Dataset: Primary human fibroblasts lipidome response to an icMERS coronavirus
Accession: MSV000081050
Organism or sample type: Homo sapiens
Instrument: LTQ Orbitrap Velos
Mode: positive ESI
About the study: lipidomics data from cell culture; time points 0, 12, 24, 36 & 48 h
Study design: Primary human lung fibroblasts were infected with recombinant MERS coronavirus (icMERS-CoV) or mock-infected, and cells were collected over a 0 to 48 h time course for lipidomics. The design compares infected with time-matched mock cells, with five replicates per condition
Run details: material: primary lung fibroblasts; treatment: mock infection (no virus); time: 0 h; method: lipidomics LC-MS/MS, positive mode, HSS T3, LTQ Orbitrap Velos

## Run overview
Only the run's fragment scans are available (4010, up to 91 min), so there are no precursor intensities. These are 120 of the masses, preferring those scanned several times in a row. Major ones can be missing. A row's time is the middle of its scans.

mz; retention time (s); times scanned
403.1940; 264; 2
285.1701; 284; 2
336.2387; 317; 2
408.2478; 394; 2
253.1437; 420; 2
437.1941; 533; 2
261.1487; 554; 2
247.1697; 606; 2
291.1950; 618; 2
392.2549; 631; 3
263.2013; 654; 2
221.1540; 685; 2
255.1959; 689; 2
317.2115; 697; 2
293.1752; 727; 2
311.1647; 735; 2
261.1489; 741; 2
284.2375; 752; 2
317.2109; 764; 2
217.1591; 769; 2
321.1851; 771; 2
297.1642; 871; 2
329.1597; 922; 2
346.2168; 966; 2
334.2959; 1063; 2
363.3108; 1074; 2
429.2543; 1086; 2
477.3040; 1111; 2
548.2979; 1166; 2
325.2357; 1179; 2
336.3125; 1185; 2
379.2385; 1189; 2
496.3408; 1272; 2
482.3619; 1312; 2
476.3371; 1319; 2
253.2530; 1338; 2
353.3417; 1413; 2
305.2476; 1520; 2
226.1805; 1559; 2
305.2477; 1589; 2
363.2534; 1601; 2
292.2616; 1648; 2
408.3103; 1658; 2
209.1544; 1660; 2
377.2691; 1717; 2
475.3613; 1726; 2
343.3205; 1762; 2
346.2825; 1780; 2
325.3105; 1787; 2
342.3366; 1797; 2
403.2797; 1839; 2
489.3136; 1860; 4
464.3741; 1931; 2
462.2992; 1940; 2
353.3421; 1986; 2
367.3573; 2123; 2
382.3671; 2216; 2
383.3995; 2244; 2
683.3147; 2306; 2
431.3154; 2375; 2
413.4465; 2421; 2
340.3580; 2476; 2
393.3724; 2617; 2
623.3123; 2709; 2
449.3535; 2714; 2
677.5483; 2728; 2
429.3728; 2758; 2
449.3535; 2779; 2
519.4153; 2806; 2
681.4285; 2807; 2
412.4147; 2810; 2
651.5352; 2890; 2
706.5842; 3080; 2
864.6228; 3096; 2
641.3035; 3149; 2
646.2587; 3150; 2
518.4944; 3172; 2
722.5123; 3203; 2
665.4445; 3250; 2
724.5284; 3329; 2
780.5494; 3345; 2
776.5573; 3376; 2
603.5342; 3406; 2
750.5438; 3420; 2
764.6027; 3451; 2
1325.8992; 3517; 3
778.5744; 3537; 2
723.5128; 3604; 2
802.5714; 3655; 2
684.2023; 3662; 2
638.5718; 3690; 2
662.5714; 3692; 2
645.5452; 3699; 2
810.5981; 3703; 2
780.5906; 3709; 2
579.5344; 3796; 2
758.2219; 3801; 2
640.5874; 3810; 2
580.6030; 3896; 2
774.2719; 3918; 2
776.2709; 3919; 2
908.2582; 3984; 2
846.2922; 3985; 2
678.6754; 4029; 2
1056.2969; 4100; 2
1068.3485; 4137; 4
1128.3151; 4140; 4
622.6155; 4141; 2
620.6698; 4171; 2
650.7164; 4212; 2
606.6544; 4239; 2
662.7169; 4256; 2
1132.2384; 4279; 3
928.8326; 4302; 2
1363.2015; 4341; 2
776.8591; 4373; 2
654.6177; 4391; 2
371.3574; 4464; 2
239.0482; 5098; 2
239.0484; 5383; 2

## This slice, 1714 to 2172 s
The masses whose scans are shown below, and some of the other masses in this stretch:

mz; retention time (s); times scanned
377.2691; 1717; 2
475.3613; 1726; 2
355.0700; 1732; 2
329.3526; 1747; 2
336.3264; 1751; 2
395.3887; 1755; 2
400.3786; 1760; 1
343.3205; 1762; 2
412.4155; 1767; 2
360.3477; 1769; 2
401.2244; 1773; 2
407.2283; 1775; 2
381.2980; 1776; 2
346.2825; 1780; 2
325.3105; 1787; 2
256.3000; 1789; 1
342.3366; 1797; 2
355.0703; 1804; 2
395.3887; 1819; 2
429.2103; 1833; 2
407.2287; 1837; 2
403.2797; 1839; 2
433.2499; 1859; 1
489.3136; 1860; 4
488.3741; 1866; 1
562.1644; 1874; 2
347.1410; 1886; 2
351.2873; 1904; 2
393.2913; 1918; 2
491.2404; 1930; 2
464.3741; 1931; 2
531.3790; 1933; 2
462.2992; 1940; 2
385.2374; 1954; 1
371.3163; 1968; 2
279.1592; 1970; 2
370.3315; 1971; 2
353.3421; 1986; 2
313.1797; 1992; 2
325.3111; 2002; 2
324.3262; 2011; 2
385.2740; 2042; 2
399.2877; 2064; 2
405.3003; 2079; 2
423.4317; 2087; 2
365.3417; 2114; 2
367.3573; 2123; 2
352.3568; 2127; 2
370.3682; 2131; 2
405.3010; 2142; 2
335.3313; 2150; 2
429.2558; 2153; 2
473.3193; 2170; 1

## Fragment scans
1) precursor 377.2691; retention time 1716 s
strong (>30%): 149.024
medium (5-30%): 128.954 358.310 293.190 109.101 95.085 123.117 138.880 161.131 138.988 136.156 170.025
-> Ranked ion formulas (unconfirmed): C23H37O4+, score 0.56. Under C23H37O4+: fragments: 293.190 C21H25O+, 149.024 C8H5O3+, 123.117 C9H15+, 109.101 C8H13+, 95.085 C7H11+. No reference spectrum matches.

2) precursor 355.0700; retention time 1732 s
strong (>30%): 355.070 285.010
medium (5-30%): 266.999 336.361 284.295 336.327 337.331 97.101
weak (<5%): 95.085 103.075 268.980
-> Likely siloxane background ion. Confidence 0.95.

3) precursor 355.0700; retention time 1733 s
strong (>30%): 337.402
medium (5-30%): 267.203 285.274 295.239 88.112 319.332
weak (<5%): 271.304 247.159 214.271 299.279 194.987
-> Likely siloxane background ion. A better scan would help confirm this. Confidence 0.93.

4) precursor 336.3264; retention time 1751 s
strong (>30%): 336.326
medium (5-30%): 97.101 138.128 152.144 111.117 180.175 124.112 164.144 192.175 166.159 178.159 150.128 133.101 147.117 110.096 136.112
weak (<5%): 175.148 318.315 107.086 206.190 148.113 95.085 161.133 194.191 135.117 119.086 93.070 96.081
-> Ion C22H42NO+, likely [M+H]+ of C22H41NO; structure open. Confidence 0.81.
Annotated peaks:
- 93.070 C7H9+
- 95.085 C7H11+
- 96.081 C6H10N+
- 97.101 C7H13+
- 107.086 C8H11+
- 110.096 C7H12N+
- 111.117 C8H15+
- 119.086 C9H11+
- 124.112 C8H14N+
- 133.101 C10H13+
- 135.117 C10H15+
- 136.112 C9H14N+
- 138.128 C9H16N+
- 147.117 C11H15+
- 148.113 C10H14N+
- 150.128 C10H16N+
- 152.144 C10H18N+
- 161.133 C12H17+
- 164.144 C11H18N+
- 166.159 C11H20N+
- 175.148 C13H19+
- 178.159 C12H20N+
- 180.175 C12H22N+
- 192.175 C13H22N+
- 194.191 C13H24N+
- 206.190 C14H24N+
- 318.315 C22H40N+ (loss of H2O)
- 336.326 C22H42NO+ precursor

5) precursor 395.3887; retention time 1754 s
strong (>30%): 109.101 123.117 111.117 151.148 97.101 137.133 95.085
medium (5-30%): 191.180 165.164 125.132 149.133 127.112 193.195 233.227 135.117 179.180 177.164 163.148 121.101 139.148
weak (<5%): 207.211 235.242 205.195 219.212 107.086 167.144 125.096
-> Ion C26H51O2+, likely [M+H]+ of C26H50O2; structure open. Confidence 0.81.
Annotated peaks:
- 95.085 C7H11+
- 97.101 C7H13+
- 109.101 C8H13+
- 111.117 C8H15+
- 121.101 C9H13+
- 123.117 C9H15+
- 125.132 C9H17+
- 127.112 C8H15O+
- 135.117 C10H15+
- 137.133 C10H17+
- 139.148 C10H19+
- 149.133 C11H17+
- 151.148 C11H19+
- 163.148 C12H19+
- 165.164 C12H21+
- 177.164 C13H21+
- 179.180 C13H23+
- 191.180 C14H23+
- 193.195 C14H25+
- 207.211 C15H27+

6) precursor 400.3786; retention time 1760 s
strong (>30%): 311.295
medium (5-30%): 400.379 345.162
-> Ion formula C24H50NO3+; adduct and structure open. Confidence 0.99.
Annotated peaks:
- 311.295 C20H39O2+ (loss of C4H11NO)
- 400.379 C24H50NO3+ precursor

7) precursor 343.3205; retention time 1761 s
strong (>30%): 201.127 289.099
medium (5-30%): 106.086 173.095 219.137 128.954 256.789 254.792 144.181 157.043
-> Ion formula probably C21H43O3+. A better scan would help confirm this. Much of the strong signal is not assigned to this ion.

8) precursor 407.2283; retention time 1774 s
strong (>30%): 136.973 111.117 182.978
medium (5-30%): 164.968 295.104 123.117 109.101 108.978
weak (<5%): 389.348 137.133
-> Ion C20H39O4S2+, likely [M+H]+ of C20H38O4S2; structure open. Confidence 0.96.
Annotated peaks:
- 108.978 C2H5OS2+
- 109.101 C8H13+
- 111.117 C8H15+
- 123.117 C9H15+
- 136.973 C3H5O2S2+
- 164.968 C4H5O3S2+
- 182.978 C4H7O4S2+
- 295.104 C12H23O4S2+
Ranked candidates for C20H38O4S2 [M+H]+:
- CCCCC(CC)COC(=O)CSSCC(=O)OCC(CC)CCCC: 26%
- CC(C)CCCCCOC(=O)CSSCC(=O)OCCCCCC(C)C: 12%
- octyl 2-[(2-octoxy-2-oxoethyl)disulfanyl]acetate, CCCCCCCCOC(=O)CSSCC(=O)OCCCCCCCC: 6%
- not listed: 56%

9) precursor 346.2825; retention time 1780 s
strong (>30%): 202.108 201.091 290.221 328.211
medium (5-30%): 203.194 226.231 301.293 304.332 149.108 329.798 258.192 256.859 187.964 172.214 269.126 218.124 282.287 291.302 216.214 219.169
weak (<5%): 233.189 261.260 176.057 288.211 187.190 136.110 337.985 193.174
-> Losses from the precursor: C4H8 to 290.221. Formula: undetermined. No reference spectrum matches.

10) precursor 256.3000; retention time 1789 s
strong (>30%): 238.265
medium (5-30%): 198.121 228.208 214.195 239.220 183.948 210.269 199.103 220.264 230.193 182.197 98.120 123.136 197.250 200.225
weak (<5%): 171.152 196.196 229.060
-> Ion formula C17H38N+; adduct and structure open. Confidence 0.94.
Ranked candidates:
- Trimethyltetradecylammonium, CCCCCCCCCCCCCC[N+](C)(C)C as [M]+: 13%
- N-Methyldioctylamine, CCCCCCCCN(C)CCCCCCCC as [M+H]+: 4%
- not listed: 83%

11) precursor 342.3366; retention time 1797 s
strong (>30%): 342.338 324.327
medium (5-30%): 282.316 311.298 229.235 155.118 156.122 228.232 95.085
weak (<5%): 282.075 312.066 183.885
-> Ion C21H44NO2+, likely [M+H]+ of C21H43NO2; structure open. Confidence 0.90.
Annotated peaks:
- 95.085 C7H11+
- 228.232 C14H30NO+
- 282.316 C19H40N+ (loss of C2H4O2)
- 324.327 C21H42NO+ (loss of H2O)
- 342.338 C21H44NO2+ precursor

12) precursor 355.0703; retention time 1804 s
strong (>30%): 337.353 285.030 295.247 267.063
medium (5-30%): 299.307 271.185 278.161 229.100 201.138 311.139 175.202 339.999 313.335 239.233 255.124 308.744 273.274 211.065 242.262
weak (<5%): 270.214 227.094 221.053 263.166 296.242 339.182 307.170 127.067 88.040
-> Likely siloxane background ion. A better scan would help confirm this. Confidence 0.93.

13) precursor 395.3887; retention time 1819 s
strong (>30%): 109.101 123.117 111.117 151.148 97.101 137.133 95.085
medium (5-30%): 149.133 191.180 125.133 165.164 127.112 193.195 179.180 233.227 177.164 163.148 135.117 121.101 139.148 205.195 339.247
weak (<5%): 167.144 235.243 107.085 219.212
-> Ion C26H51O2+, likely [M+H]+ of C26H50O2; structure open. Confidence 0.80.
Annotated peaks:
- 95.085 C7H11+
- 97.101 C7H13+
- 109.101 C8H13+
- 111.117 C8H15+
- 121.101 C9H13+
- 123.117 C9H15+
- 125.133 C9H17+
- 127.112 C8H15O+
- 135.117 C10H15+
- 137.133 C10H17+
- 139.148 C10H19+
- 149.133 C11H17+
- 151.148 C11H19+
- 163.148 C12H19+
- 165.164 C12H21+
- 167.144 C11H19O+
- 177.164 C13H21+
- 179.180 C13H23+
- 191.180 C14H23+
- 193.195 C14H25+
- 205.195 C15H25+

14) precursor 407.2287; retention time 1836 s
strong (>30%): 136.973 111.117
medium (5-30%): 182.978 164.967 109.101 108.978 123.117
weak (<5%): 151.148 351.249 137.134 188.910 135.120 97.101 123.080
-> Ion C20H39O4S2+, likely [M+H]+ of C20H38O4S2; structure open. Confidence 0.95.
Annotated peaks:
- 108.978 C2H5OS2+
- 109.101 C8H13+
- 111.117 C8H15+
- 123.117 C9H15+
- 136.973 C3H5O2S2+
- 151.148 C11H19+
- 164.967 C4H5O3S2+
- 182.978 C4H7O4S2+
Ranked candidates for C20H38O4S2 [M+H]+:
- CCCCC(CC)COC(=O)CSSCC(=O)OCC(CC)CCCC: 26%
- CC(C)CCCCCOC(=O)CSSCC(=O)OCCCCCC(C)C: 12%
- octyl 2-[(2-octoxy-2-oxoethyl)disulfanyl]acetate, CCCCCCCCOC(=O)CSSCC(=O)OCCCCCCCC: 6%
- not listed: 56%

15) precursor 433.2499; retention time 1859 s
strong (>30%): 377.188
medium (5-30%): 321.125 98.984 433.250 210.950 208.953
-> Ion C25H38O4P+, likely [M+H]+ of C25H37O4P; structure open. Confidence 0.82.
Annotated peaks:
- 98.984 H4O4P+
- 321.125 C17H22O4P+
- 377.188 C21H30O4P+ (loss of C4H8)
- 433.250 C25H38O4P+ precursor

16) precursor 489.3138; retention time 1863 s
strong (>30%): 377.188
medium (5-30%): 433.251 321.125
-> Ion C29H46O4P+, likely [M+H]+ of C29H45O4P; structure open. Confidence 0.92.
Annotated peaks:
- 321.125 C17H22O4P+
- 377.188 C21H30O4P+
- 433.251 C25H38O4P+ (loss of C4H8)
Ranked candidates for C29H45O4P [M+H]+:
- bis(2,4-ditert-butylphenyl) methyl phosphate, COP(=O)(Oc1ccc(C(C)(C)C)cc1C(C)(C)C)Oc1ccc(C(C)(C)C)cc1C(C)(C)C: 31%
- not listed: 69%

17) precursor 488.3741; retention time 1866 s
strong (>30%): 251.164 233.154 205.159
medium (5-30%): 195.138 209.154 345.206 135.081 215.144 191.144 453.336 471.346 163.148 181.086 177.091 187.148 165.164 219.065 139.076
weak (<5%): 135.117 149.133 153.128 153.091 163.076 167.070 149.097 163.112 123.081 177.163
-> Ion formula C30H50NO4+; adduct and structure open. Confidence 0.99.
Annotated peaks:
- 135.081 C9H11O+
- 135.117 C10H15+
- 139.076 C8H11O2+
- 149.133 C11H17+
- 153.128 C10H17O+
- 163.148 C12H19+
- 165.164 C12H21+
- 177.091 C11H13O2+
- 181.086 C10H13O3+
- 187.148 C14H19+
- 191.144 C13H19O+
- 195.138 C12H19O2+
- 205.159 C14H21O+
- 209.154 C13H21O2+
- 215.144 C15H19O+
- 219.065 C12H11O4+
- 233.154 C15H21O2+
- 251.164 C15H23O3+
- 345.206 C21H29O4+
- 453.336 C30H45O3+ (loss of H2O + NH3)
- 471.346 C30H47O4+ (loss of NH3)

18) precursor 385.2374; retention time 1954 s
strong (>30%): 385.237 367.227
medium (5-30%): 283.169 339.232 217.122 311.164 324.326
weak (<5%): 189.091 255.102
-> Ion formula C24H33O4+; adduct and structure open. Confidence 1.00.
Annotated peaks:
- 189.091 C12H13O2+
- 217.122 C14H17O2+
- 255.102 C16H15O3+
- 283.169 C19H23O2+
- 311.164 C20H23O3+ (loss of C4H10O)
- 339.232 C23H31O2+ (loss of CH2O2)
- 367.227 C24H31O3+ (loss of H2O)
- 385.237 C24H33O4+ precursor

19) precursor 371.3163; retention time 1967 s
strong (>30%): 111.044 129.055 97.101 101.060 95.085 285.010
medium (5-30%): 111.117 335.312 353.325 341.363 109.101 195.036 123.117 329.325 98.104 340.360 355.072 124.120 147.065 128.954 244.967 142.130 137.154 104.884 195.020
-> Ion C22H43O4+, likely [M+H]+ of C22H42O4; structure open. Confidence 0.96.
Annotated peaks:
- 95.085 C7H11+
- 97.101 C7H13+
- 101.060 C5H9O2+
- 109.101 C8H13+
- 111.044 C6H7O2+
- 111.117 C8H15+
- 123.117 C9H15+
- 129.055 C6H9O3+
- 147.065 C6H11O4+
Ranked candidates for C22H42O4 [M+H]+:
- Di(2-ethylhexyl) adipate, CCCCC(CC)COC(=O)CCCCC(=O)OCC(CC)CCCC: 15%
- 6-hexadecoxy-6-oxohexanoic acid, CCCCCCCCCCCCCCCCOC(=O)CCCCC(=O)O: 10%
- 6-(2-hexyldecoxy)-6-oxohexanoic acid, CCCCCCCCC(CCCCCC)COC(=O)CCCCC(=O)O: 4%
- Dioctyl adipate, CCCCCCCCOC(=O)CCCCC(=O)OCCCCCCCC: 3%
- not listed: 68%

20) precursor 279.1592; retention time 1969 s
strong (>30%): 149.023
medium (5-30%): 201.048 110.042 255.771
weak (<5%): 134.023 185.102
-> Ion C16H23O4+, likely [M+H]+ of C16H22O4; structure open. Confidence 0.92.
Annotated peaks:
- 149.023 C8H5O3+

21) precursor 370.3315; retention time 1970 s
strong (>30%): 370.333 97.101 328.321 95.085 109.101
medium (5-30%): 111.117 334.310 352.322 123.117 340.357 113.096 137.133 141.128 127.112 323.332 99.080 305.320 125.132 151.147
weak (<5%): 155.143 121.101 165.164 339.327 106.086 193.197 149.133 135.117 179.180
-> Ion C22H44NO3+, likely [M+H]+ of C22H43NO3; structure open. Confidence 0.95.
Annotated peaks:
- 95.085 C7H11+
- 97.101 C7H13+
- 99.080 C6H11O+
- 106.086 C4H12NO2+
- 109.101 C8H13+
- 111.117 C8H15+
- 113.096 C7H13O+
- 121.101 C9H13+
- 123.117 C9H15+
- 125.132 C9H17+
- 127.112 C8H15O+
- 135.117 C10H15+
- 137.133 C10H17+
- 141.128 C9H17O+
- 149.133 C11H17+
- 151.147 C11H19+
- 155.143 C10H19O+
- 165.164 C12H21+
- 179.180 C13H23+
- 328.321 C20H42NO2+ (loss of C2H2O)
- 334.310 C22H40NO+ (loss of 2 H2O)
- 352.322 C22H42NO2+ (loss of H2O)
- 370.333 C22H44NO3+ precursor

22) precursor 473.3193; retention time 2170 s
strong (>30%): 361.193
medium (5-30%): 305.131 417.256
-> Ion C29H46O3P+, likely [M+H]+ of C29H45O3P; structure open. Confidence 0.76.
Annotated peaks:
- 305.131 C17H22O3P+
- 361.193 C21H30O3P+
- 417.256 C25H38O3P+ (loss of C4H8)

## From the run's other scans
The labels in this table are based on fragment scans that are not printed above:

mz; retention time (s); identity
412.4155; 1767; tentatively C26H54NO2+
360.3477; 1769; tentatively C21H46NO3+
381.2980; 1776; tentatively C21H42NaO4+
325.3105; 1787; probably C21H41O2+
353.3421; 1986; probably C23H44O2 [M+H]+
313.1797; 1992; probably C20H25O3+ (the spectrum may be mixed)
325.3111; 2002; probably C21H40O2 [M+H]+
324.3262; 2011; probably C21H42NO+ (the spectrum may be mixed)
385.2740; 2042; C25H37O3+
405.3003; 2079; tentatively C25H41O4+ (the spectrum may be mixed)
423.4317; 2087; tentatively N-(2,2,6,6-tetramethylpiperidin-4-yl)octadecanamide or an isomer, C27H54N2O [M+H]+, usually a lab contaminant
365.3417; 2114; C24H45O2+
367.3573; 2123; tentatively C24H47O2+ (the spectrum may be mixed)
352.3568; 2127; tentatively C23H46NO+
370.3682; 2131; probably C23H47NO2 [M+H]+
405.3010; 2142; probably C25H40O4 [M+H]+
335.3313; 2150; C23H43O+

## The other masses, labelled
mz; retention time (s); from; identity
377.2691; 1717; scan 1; unlabelled
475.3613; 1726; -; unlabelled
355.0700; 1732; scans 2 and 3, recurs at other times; probably a siloxane background ion (perhaps background, or a peak's tail)
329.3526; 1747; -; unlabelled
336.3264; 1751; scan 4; probably C22H41NO [M+H]+
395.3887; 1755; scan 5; probably C26H50O2 [M+H]+
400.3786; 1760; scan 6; C24H50NO3+
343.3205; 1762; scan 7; tentatively C21H43O3+ (the spectrum may be mixed)
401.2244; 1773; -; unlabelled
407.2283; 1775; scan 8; probably C20H38O4S2 [M+H]+
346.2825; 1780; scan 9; unlabelled
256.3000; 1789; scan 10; C17H38N+
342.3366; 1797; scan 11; probably C21H43NO2 [M+H]+
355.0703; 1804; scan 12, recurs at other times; probably a siloxane background ion (perhaps background, or a peak's tail)
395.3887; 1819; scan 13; probably C26H50O2 [M+H]+
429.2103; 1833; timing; probably [M+Na]+ of the molecule that gives 407.2287 (C20H38O4S2)
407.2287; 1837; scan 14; probably C20H38O4S2 [M+H]+
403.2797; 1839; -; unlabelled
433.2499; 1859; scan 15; probably C25H37O4P [M+H]+
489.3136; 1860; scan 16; probably C29H45O4P [M+H]+
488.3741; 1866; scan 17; C30H50NO4+
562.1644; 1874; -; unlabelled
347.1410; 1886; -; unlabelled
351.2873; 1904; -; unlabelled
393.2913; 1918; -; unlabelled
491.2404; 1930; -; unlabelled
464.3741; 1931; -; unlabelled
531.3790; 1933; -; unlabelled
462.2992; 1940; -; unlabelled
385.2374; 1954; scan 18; C24H33O4+
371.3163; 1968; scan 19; probably C22H42O4 [M+H]+
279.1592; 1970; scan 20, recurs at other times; probably C16H22O4 [M+H]+ (perhaps background, or a peak's tail)
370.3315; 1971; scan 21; probably C22H43NO3 [M+H]+
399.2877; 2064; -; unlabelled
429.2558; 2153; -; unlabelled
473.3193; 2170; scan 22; probably C29H45O3P [M+H]+

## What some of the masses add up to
- At 1837 s, 2 masses probably come from one molecule, C20H38O4S2: 407.2287 [M+H]+ and 429.2103 [M+Na]+.